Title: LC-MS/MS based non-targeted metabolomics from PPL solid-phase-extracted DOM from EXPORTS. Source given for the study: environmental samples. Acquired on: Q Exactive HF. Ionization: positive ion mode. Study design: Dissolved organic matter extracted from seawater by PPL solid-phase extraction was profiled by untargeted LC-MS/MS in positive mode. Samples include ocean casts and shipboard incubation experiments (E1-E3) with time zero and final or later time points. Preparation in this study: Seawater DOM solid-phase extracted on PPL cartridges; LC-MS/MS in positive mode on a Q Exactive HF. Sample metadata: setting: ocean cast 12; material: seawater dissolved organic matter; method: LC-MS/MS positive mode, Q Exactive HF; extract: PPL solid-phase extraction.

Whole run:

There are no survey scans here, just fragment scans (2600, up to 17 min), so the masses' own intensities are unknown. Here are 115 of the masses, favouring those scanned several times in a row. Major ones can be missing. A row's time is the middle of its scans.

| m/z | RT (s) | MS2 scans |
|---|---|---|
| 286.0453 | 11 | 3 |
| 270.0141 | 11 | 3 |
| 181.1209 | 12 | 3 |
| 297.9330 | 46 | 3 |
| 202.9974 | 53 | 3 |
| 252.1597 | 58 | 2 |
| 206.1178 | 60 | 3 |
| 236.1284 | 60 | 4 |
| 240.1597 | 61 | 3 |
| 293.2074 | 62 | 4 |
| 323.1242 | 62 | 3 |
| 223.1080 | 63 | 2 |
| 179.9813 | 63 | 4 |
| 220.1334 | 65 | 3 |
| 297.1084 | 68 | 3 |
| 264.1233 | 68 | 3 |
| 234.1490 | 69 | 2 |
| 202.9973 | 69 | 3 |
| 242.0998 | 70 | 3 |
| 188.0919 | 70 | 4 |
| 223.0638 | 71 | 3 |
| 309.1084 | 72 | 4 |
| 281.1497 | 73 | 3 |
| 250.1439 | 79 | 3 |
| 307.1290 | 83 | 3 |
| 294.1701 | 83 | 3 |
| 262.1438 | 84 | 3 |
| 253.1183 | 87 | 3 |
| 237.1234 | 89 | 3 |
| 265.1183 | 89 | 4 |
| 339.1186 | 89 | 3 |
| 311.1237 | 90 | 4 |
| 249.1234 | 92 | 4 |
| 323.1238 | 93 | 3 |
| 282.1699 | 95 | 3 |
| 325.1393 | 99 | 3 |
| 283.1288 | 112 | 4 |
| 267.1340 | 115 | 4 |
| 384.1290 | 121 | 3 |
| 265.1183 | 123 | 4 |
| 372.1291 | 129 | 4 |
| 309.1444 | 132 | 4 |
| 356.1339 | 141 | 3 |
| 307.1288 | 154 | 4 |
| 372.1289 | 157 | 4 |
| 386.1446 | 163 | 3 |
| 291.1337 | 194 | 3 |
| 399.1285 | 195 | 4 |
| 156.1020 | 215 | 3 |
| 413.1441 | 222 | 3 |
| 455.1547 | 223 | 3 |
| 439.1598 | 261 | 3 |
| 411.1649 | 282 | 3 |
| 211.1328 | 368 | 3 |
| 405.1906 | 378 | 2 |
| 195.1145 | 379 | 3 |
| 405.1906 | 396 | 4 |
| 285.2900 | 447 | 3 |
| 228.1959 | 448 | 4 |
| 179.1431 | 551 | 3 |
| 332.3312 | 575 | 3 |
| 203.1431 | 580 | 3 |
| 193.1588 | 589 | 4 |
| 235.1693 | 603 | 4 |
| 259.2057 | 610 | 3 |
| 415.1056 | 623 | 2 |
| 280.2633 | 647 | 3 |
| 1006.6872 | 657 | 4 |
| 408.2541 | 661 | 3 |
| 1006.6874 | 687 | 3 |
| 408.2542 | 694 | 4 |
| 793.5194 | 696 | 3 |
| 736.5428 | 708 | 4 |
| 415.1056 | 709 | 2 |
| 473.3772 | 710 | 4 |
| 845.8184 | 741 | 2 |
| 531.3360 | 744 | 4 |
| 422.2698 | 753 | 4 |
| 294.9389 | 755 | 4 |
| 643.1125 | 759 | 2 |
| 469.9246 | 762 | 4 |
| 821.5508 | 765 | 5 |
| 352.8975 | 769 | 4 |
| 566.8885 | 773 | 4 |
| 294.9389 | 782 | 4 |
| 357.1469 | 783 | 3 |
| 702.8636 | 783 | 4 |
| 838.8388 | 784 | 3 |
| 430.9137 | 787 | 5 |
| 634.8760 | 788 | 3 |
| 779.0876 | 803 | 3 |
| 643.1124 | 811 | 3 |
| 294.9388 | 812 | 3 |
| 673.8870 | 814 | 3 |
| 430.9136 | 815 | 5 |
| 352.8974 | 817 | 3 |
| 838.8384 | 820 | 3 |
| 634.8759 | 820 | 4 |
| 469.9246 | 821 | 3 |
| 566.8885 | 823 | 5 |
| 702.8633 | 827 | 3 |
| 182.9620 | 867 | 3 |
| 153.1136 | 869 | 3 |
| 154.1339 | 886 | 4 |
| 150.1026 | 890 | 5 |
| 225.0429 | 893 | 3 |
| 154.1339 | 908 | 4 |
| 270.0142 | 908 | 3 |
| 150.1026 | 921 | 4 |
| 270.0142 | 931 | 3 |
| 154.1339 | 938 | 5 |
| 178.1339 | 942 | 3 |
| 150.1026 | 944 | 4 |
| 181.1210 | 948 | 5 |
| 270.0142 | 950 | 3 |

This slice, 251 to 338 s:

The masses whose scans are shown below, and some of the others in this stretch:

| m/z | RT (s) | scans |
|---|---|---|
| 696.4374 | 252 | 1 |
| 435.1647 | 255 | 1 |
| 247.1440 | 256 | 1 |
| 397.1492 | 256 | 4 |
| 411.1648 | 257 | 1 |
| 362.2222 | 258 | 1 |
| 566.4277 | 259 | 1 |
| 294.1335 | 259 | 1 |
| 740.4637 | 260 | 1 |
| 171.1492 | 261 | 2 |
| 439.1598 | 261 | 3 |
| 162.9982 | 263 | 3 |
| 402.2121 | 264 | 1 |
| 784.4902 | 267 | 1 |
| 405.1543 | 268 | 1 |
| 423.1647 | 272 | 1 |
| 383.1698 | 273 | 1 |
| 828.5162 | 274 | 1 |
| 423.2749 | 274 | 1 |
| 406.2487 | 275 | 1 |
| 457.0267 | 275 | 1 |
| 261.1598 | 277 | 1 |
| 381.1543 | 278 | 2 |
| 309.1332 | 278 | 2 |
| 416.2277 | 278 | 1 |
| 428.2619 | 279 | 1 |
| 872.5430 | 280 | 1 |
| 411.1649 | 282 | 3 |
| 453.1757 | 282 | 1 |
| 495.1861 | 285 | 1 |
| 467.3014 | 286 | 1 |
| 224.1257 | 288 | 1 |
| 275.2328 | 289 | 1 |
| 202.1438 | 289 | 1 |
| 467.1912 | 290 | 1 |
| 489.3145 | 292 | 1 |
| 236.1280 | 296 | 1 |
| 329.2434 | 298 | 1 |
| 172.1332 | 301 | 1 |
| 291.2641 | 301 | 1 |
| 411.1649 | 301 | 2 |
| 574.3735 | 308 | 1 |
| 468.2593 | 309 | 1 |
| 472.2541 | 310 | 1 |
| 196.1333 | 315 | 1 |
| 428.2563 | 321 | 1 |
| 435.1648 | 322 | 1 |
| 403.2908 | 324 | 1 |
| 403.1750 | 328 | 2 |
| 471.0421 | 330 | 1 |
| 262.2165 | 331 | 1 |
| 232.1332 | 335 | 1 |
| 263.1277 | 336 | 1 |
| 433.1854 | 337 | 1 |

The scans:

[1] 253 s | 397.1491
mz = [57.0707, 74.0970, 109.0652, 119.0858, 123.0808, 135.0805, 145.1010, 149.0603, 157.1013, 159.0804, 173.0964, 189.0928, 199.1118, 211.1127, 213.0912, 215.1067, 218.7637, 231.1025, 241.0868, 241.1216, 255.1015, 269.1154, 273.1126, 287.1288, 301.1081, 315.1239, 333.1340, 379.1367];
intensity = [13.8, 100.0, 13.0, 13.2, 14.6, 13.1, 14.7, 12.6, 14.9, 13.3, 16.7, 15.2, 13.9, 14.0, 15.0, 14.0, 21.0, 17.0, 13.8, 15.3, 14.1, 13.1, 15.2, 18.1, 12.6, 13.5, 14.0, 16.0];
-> Fragments: 287.1288 C17H19O4+, 231.1025 C14H15O3+. Likely formula C19H24O9 ([M+H]+, ion C19H25O9+). Estimated probability 0.88.

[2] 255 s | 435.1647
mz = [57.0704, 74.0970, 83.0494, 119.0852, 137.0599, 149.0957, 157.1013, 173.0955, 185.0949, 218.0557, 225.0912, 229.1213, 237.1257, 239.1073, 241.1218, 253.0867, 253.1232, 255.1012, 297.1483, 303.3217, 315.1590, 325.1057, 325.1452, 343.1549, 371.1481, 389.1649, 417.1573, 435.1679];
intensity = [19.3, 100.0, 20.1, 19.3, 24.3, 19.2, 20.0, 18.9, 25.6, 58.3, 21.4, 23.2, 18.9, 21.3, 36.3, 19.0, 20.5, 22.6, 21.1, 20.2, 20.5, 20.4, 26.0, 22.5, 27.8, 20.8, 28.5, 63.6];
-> Best ion formula, uncertain: C22H27O9+.

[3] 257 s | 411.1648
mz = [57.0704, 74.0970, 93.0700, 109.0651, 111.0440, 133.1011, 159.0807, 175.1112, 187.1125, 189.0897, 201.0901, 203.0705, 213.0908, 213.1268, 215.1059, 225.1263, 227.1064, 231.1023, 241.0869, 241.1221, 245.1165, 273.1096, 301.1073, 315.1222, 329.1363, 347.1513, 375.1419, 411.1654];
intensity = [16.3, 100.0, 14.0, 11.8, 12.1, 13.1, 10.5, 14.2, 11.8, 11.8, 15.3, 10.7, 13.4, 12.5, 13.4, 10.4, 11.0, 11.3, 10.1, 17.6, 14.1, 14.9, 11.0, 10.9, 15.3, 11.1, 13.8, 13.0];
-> The ion is C20H27O9+. A better scan would help confirm this.

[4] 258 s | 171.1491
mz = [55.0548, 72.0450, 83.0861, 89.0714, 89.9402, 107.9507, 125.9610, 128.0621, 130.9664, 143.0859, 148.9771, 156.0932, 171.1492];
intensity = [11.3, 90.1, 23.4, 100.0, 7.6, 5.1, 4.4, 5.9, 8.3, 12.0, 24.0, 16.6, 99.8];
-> Tentatively 3-Cyclohexyl-1,1-dimethylurea, CN(C)C(=O)NC1CCCCC1 (C9H18N2O, [M+H]+). Estimated probability 0.55.
Chance of each structure for C9H18N2O [M+H]+: 3-Cyclohexyl-1,1-dimethylurea, CN(C)C(=O)NC1CCCCC1 55%; other 45%

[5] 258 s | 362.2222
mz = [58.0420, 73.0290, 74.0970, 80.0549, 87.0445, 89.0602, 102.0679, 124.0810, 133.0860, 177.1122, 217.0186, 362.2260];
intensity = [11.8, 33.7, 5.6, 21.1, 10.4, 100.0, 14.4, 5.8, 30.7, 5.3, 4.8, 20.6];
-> By mass alone: 133.0860 C6H13O3+, 89.0602 C4H9O2+, 87.0445 C4H7O2+, 74.0970 C4H12N+, 73.0290 C3H5O2+.

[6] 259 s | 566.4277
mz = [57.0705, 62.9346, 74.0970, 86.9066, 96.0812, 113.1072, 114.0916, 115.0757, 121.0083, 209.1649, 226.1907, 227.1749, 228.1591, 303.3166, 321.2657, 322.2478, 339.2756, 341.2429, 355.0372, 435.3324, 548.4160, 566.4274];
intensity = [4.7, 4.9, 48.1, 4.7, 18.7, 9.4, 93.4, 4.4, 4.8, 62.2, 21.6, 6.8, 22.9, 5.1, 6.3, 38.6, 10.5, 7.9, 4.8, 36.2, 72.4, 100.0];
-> Fragments: 339.2756 C18H35N4O2+, 209.1649 C12H21N2O+, 114.0916 C6H12NO+, 113.1072 C6H13N2+, 96.0812 C6H10N+, 74.0970 C4H12N+. Tentatively O=C1CCCCCNC(=O)CCCCCNC(=O)CCCCCNC(=O)CCCCCNC(=O)CCCCCN1 (C30H55N5O5, [M+H]+). Estimated probability 0.57.
Chance of each structure for C30H55N5O5 [M+H]+: O=C1CCCCCNC(=O)CCCCCNC(=O)CCCCCNC(=O)CCCCCNC(=O)CCCCCN1 57%; other 43%

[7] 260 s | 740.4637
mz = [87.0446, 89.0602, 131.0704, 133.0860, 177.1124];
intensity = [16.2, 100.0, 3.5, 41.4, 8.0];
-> Assigned product ions: 177.1124 C8H17O4+, 133.0860 C6H13O3+, 89.0602 C4H9O2+, 87.0446 C4H7O2+. [M+NH4]+ of C32H66O17, probably HO-PEG16-OH, OCCOCCOCCOCCOCCOCCOCCOCCOCCOCCOCCOCCOCCOCCOCCOCCO. Estimated probability 0.84. Class: Organooxygen compounds.
Chance of each structure for C32H66O17 [M+NH4]+: HO-PEG16-OH, OCCOCCOCCOCCOCCOCCOCCOCCOCCOCCOCCOCCOCCOCCOCCOCCO 84%; other 16%

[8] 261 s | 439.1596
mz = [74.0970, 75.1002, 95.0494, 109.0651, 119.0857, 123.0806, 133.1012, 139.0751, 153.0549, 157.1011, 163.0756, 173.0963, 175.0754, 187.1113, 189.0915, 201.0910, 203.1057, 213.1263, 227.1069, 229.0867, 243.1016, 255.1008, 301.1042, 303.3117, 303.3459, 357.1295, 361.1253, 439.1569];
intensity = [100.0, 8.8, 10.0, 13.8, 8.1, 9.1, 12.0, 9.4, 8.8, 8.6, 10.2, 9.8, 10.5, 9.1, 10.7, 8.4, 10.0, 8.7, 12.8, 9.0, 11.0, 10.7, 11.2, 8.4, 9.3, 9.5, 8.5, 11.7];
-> Assigned ions: 227.1069 C15H15O2+, 133.1012 C10H13+, 109.0651 C7H9O+. Best ion formula, uncertain: C21H27O10+.

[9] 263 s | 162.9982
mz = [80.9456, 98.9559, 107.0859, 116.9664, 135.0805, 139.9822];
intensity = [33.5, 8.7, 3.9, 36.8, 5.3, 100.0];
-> Reads as inorganic or metal-containing ion. A better scan would help confirm this. Estimated probability 0.78.

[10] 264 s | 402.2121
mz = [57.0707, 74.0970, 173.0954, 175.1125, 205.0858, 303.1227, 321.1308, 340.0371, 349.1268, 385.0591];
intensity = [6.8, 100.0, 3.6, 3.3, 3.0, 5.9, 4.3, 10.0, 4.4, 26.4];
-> Best ion formula, uncertain: C19H32NO8+. This ion alone may not settle the call. Estimated probability 0.68.

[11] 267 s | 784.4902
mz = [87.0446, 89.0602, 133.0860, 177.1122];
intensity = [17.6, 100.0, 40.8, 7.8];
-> Assigned product ions: 177.1122 C8H17O4+, 133.0860 C6H13O3+, 89.0602 C4H9O2+, 87.0446 C4H7O2+. [M+NH4]+ of C34H70O18, probably HO-PEG17-OH, OCCOCCOCCOCCOCCOCCOCCOCCOCCOCCOCCOCCOCCOCCOCCOCCOCCO. Estimated probability 0.87. Class: Organooxygen compounds.
Chance of each structure for C34H70O18 [M+NH4]+: HO-PEG17-OH, OCCOCCOCCOCCOCCOCCOCCOCCOCCOCCOCCOCCOCCOCCOCCOCCOCCO 87%; other 13%

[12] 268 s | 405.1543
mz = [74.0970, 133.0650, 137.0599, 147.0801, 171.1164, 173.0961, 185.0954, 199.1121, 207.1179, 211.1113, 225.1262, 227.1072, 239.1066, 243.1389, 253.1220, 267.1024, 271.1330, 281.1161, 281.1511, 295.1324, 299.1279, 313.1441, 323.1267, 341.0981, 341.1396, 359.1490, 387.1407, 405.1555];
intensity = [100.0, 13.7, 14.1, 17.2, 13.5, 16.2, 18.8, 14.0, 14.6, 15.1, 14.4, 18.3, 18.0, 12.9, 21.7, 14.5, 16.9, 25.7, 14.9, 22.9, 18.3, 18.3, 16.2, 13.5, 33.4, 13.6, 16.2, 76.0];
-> Assigned product ions: 341.1396 C20H21O5+, 313.1441 C19H21O4+, 299.1279 C18H19O4+, 239.1066 C16H15O2+, 227.1072 C15H15O2+, 147.0801 C10H11O+. The ion is C21H25O8+. Estimated probability 0.95.

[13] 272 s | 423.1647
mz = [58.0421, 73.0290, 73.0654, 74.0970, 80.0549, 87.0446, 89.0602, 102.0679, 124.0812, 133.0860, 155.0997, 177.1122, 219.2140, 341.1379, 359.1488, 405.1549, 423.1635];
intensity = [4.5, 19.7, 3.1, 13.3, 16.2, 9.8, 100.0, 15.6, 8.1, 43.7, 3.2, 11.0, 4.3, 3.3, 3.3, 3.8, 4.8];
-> Assigned ions: 133.0860 C6H13O3+, 89.0602 C4H9O2+. Best ion formula, uncertain: C21H27O9+. Estimated probability 0.65.

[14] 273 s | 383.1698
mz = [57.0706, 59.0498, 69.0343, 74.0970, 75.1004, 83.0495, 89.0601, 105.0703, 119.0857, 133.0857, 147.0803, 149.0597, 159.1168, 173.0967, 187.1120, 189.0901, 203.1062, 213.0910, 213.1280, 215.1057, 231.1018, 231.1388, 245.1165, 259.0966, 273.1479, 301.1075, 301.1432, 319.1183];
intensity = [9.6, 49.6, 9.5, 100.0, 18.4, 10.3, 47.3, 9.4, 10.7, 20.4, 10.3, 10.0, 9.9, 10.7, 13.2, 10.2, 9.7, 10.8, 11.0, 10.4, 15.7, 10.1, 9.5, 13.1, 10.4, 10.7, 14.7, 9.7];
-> Likely formula C19H26O8 ([M+H]+, ion C19H27O8+). Estimated probability 0.75.

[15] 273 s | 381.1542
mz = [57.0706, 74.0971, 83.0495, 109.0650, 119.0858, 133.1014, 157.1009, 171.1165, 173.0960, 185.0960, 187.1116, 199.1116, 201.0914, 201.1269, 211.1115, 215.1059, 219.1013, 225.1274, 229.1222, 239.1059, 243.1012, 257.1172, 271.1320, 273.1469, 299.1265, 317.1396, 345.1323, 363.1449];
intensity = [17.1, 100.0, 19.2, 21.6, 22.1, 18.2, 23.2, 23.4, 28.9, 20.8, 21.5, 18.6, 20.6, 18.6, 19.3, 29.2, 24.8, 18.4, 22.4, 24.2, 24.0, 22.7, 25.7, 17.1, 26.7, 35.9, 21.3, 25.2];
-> Fragments: 317.1396 C18H21O5+, 173.0960 C12H13O+. Likely formula C19H24O8 ([M+H]+, ion C19H25O8+). Estimated probability 0.94.

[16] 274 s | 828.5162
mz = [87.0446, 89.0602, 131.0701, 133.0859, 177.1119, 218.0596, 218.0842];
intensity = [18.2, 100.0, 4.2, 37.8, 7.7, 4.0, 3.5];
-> Tentatively OCCOCCOCCOCCOCCOCCOCCOCCOCCOCCOCCOCCOCCOCCOCCOCCOCCOCCO (C36H74O19, [M+NH4]+). Estimated probability 0.70. Class: Organooxygen compounds.
Chance of each structure for C36H74O19 [M+NH4]+: OCCOCCOCCOCCOCCOCCOCCOCCOCCOCCOCCOCCOCCOCCOCCOCCOCCOCCO 70%; other 30%

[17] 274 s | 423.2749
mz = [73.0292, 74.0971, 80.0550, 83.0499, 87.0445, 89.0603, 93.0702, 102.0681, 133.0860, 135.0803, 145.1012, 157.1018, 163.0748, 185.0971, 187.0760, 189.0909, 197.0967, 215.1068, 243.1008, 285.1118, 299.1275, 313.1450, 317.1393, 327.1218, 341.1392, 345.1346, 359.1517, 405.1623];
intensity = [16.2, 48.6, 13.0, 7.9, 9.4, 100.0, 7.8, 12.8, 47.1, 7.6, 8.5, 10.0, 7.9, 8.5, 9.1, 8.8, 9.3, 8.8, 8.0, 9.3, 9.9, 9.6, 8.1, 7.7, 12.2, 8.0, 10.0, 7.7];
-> By mass alone: 157.1018 C12H13+, 133.0860 C6H13O3+, 89.0603 C4H9O2+, 74.0971 C4H12N+, 73.0292 C3H5O2+.

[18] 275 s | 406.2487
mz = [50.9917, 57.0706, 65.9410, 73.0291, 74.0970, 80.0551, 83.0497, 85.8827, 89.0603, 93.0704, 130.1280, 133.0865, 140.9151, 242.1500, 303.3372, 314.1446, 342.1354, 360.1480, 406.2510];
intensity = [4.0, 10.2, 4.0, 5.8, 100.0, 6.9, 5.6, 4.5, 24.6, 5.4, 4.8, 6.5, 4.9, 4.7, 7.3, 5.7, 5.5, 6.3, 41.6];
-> Tentative formulas, best first: C25H32N3O2+ 0.26. By mass alone: 133.0865 C6H13O3+, 89.0603 C4H9O2+, 83.0497 C5H7O+, 74.0970 C4H12N+, 73.0291 C3H5O2+.

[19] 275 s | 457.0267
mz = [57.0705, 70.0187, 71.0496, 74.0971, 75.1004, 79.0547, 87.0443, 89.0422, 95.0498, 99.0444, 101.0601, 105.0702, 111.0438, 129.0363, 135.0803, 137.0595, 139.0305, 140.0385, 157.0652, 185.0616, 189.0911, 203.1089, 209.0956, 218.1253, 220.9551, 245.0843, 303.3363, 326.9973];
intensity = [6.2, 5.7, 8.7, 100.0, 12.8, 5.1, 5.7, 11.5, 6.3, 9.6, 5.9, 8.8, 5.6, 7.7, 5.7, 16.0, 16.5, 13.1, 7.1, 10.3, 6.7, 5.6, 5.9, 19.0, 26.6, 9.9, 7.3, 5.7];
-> By mass alone: 105.0702 C8H9+, 99.0444 C5H7O2+, 95.0498 C6H7O+, 74.0971 C4H12N+, 71.0496 C4H7O+.

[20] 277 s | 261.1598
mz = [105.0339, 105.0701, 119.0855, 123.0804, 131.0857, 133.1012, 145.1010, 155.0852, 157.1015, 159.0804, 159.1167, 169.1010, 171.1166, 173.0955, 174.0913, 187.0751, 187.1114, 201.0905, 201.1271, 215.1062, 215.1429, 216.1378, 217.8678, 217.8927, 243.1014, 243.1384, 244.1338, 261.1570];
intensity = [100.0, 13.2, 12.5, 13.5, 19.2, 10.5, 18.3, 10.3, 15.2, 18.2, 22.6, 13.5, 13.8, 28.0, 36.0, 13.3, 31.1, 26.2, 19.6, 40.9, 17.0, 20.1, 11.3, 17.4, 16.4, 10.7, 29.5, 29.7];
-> Assigned product ions: 244.1338 C15H18NO2+, 187.1114 C13H15O+, 174.0913 C11H12NO+, 105.0339 C7H5O+. Likely formula C15H20N2O2 ([M+H]+, ion C15H21N2O2+). Estimated probability 0.78.

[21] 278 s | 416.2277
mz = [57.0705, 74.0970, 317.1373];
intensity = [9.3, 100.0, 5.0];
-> Best ion formula, uncertain: C20H34NO8+. This ion alone may not settle the call. Estimated probability 0.63.

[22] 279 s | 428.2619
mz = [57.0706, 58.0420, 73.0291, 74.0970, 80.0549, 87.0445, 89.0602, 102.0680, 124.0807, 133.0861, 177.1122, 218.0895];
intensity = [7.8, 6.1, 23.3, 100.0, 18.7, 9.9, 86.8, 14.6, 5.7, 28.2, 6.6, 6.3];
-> Tentative formulas, best first: C20H39NNaO7+ 0.19. By mass alone: 133.0861 C6H13O3+, 89.0602 C4H9O2+, 87.0445 C4H7O2+, 74.0970 C4H12N+, 73.0291 C3H5O2+.

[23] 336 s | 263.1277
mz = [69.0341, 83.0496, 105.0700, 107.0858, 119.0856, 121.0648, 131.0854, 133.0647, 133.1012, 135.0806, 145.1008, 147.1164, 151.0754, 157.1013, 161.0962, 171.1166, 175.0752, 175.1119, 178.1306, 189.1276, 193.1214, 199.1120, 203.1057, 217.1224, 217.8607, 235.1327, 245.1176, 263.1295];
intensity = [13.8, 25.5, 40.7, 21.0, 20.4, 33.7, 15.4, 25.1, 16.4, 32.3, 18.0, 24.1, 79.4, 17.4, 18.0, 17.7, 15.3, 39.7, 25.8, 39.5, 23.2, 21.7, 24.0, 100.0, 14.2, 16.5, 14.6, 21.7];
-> Mass differences fit CO to 235.1327, CH2O2 to 217.1224, CH2O2 + H2O to 199.1120, C2H2O3 to 189.1276. By mass alone: 135.0806 C9H11O+, 133.0647 C9H9O+, 121.0648 C8H9O+, 105.0700 C8H9+, 83.0496 C5H7O+.

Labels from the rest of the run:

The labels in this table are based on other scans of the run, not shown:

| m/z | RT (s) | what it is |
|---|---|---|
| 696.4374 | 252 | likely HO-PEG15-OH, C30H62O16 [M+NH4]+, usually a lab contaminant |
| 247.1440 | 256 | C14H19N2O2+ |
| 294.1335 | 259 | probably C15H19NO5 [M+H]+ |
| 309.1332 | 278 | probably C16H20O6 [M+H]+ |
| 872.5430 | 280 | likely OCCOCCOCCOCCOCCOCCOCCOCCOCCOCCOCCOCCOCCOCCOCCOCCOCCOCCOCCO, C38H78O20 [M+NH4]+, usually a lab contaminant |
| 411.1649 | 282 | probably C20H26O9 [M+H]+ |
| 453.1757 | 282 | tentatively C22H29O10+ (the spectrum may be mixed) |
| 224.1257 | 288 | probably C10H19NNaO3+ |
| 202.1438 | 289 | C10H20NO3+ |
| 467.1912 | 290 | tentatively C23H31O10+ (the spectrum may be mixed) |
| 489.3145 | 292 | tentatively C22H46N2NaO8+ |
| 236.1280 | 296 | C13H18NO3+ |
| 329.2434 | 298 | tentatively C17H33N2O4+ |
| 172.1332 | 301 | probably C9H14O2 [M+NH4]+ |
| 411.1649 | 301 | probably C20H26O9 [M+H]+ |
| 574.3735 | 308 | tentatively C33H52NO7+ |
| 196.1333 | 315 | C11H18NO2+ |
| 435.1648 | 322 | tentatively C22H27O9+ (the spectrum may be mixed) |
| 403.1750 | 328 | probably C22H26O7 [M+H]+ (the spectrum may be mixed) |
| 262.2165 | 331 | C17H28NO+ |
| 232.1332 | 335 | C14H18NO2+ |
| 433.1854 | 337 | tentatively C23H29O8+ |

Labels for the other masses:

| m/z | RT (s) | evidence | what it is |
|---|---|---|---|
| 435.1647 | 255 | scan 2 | tentatively C22H27O9+ |
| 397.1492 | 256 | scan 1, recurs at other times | probably C19H24O9 [M+H]+ (perhaps background, or a peak's tail) |
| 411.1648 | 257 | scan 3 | probably C20H27O9+ |
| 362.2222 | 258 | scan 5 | unassigned |
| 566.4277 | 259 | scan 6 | tentatively O=C1CCCCCNC(=O)CCCCCNC(=O)CCCCCNC(=O)CCCCCNC(=O)CCCCCN1, C30H55N5O5 [M+H]+, usually a lab contaminant |
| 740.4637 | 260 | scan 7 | likely HO-PEG16-OH, C32H66O17 [M+NH4]+, usually a lab contaminant |
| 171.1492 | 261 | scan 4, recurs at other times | tentatively 3-Cyclohexyl-1,1-dimethylurea, C9H18N2O [M+H]+ (perhaps background, or a peak's tail) |
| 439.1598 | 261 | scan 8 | tentatively C21H27O10+ |
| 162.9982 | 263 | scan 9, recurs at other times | probably an inorganic or metal-containing ion (perhaps background, or a peak's tail) |
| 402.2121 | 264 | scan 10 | tentatively C19H32NO8+ |
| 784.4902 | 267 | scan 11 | likely HO-PEG17-OH, C34H70O18 [M+NH4]+, usually a lab contaminant |
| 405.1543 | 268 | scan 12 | C21H25O8+ |
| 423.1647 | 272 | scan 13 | tentatively C21H27O9+ |
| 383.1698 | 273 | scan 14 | probably C19H26O8 [M+H]+ |
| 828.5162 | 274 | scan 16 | tentatively OCCOCCOCCOCCOCCOCCOCCOCCOCCOCCOCCOCCOCCOCCOCCOCCOCCOCCO, C36H74O19 [M+NH4]+, usually a lab contaminant |
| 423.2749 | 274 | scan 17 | unassigned |
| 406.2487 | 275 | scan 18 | unassigned |
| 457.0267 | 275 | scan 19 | unassigned |
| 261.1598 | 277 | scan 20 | probably C15H20N2O2 [M+H]+ |
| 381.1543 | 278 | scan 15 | probably C19H24O8 [M+H]+ |
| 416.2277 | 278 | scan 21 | tentatively C20H34NO8+ |
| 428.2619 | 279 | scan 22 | unassigned |
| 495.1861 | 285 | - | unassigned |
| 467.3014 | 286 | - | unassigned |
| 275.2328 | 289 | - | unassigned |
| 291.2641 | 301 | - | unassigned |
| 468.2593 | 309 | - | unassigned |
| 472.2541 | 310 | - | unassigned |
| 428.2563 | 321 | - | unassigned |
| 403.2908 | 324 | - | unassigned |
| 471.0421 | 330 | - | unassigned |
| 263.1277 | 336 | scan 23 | unassigned |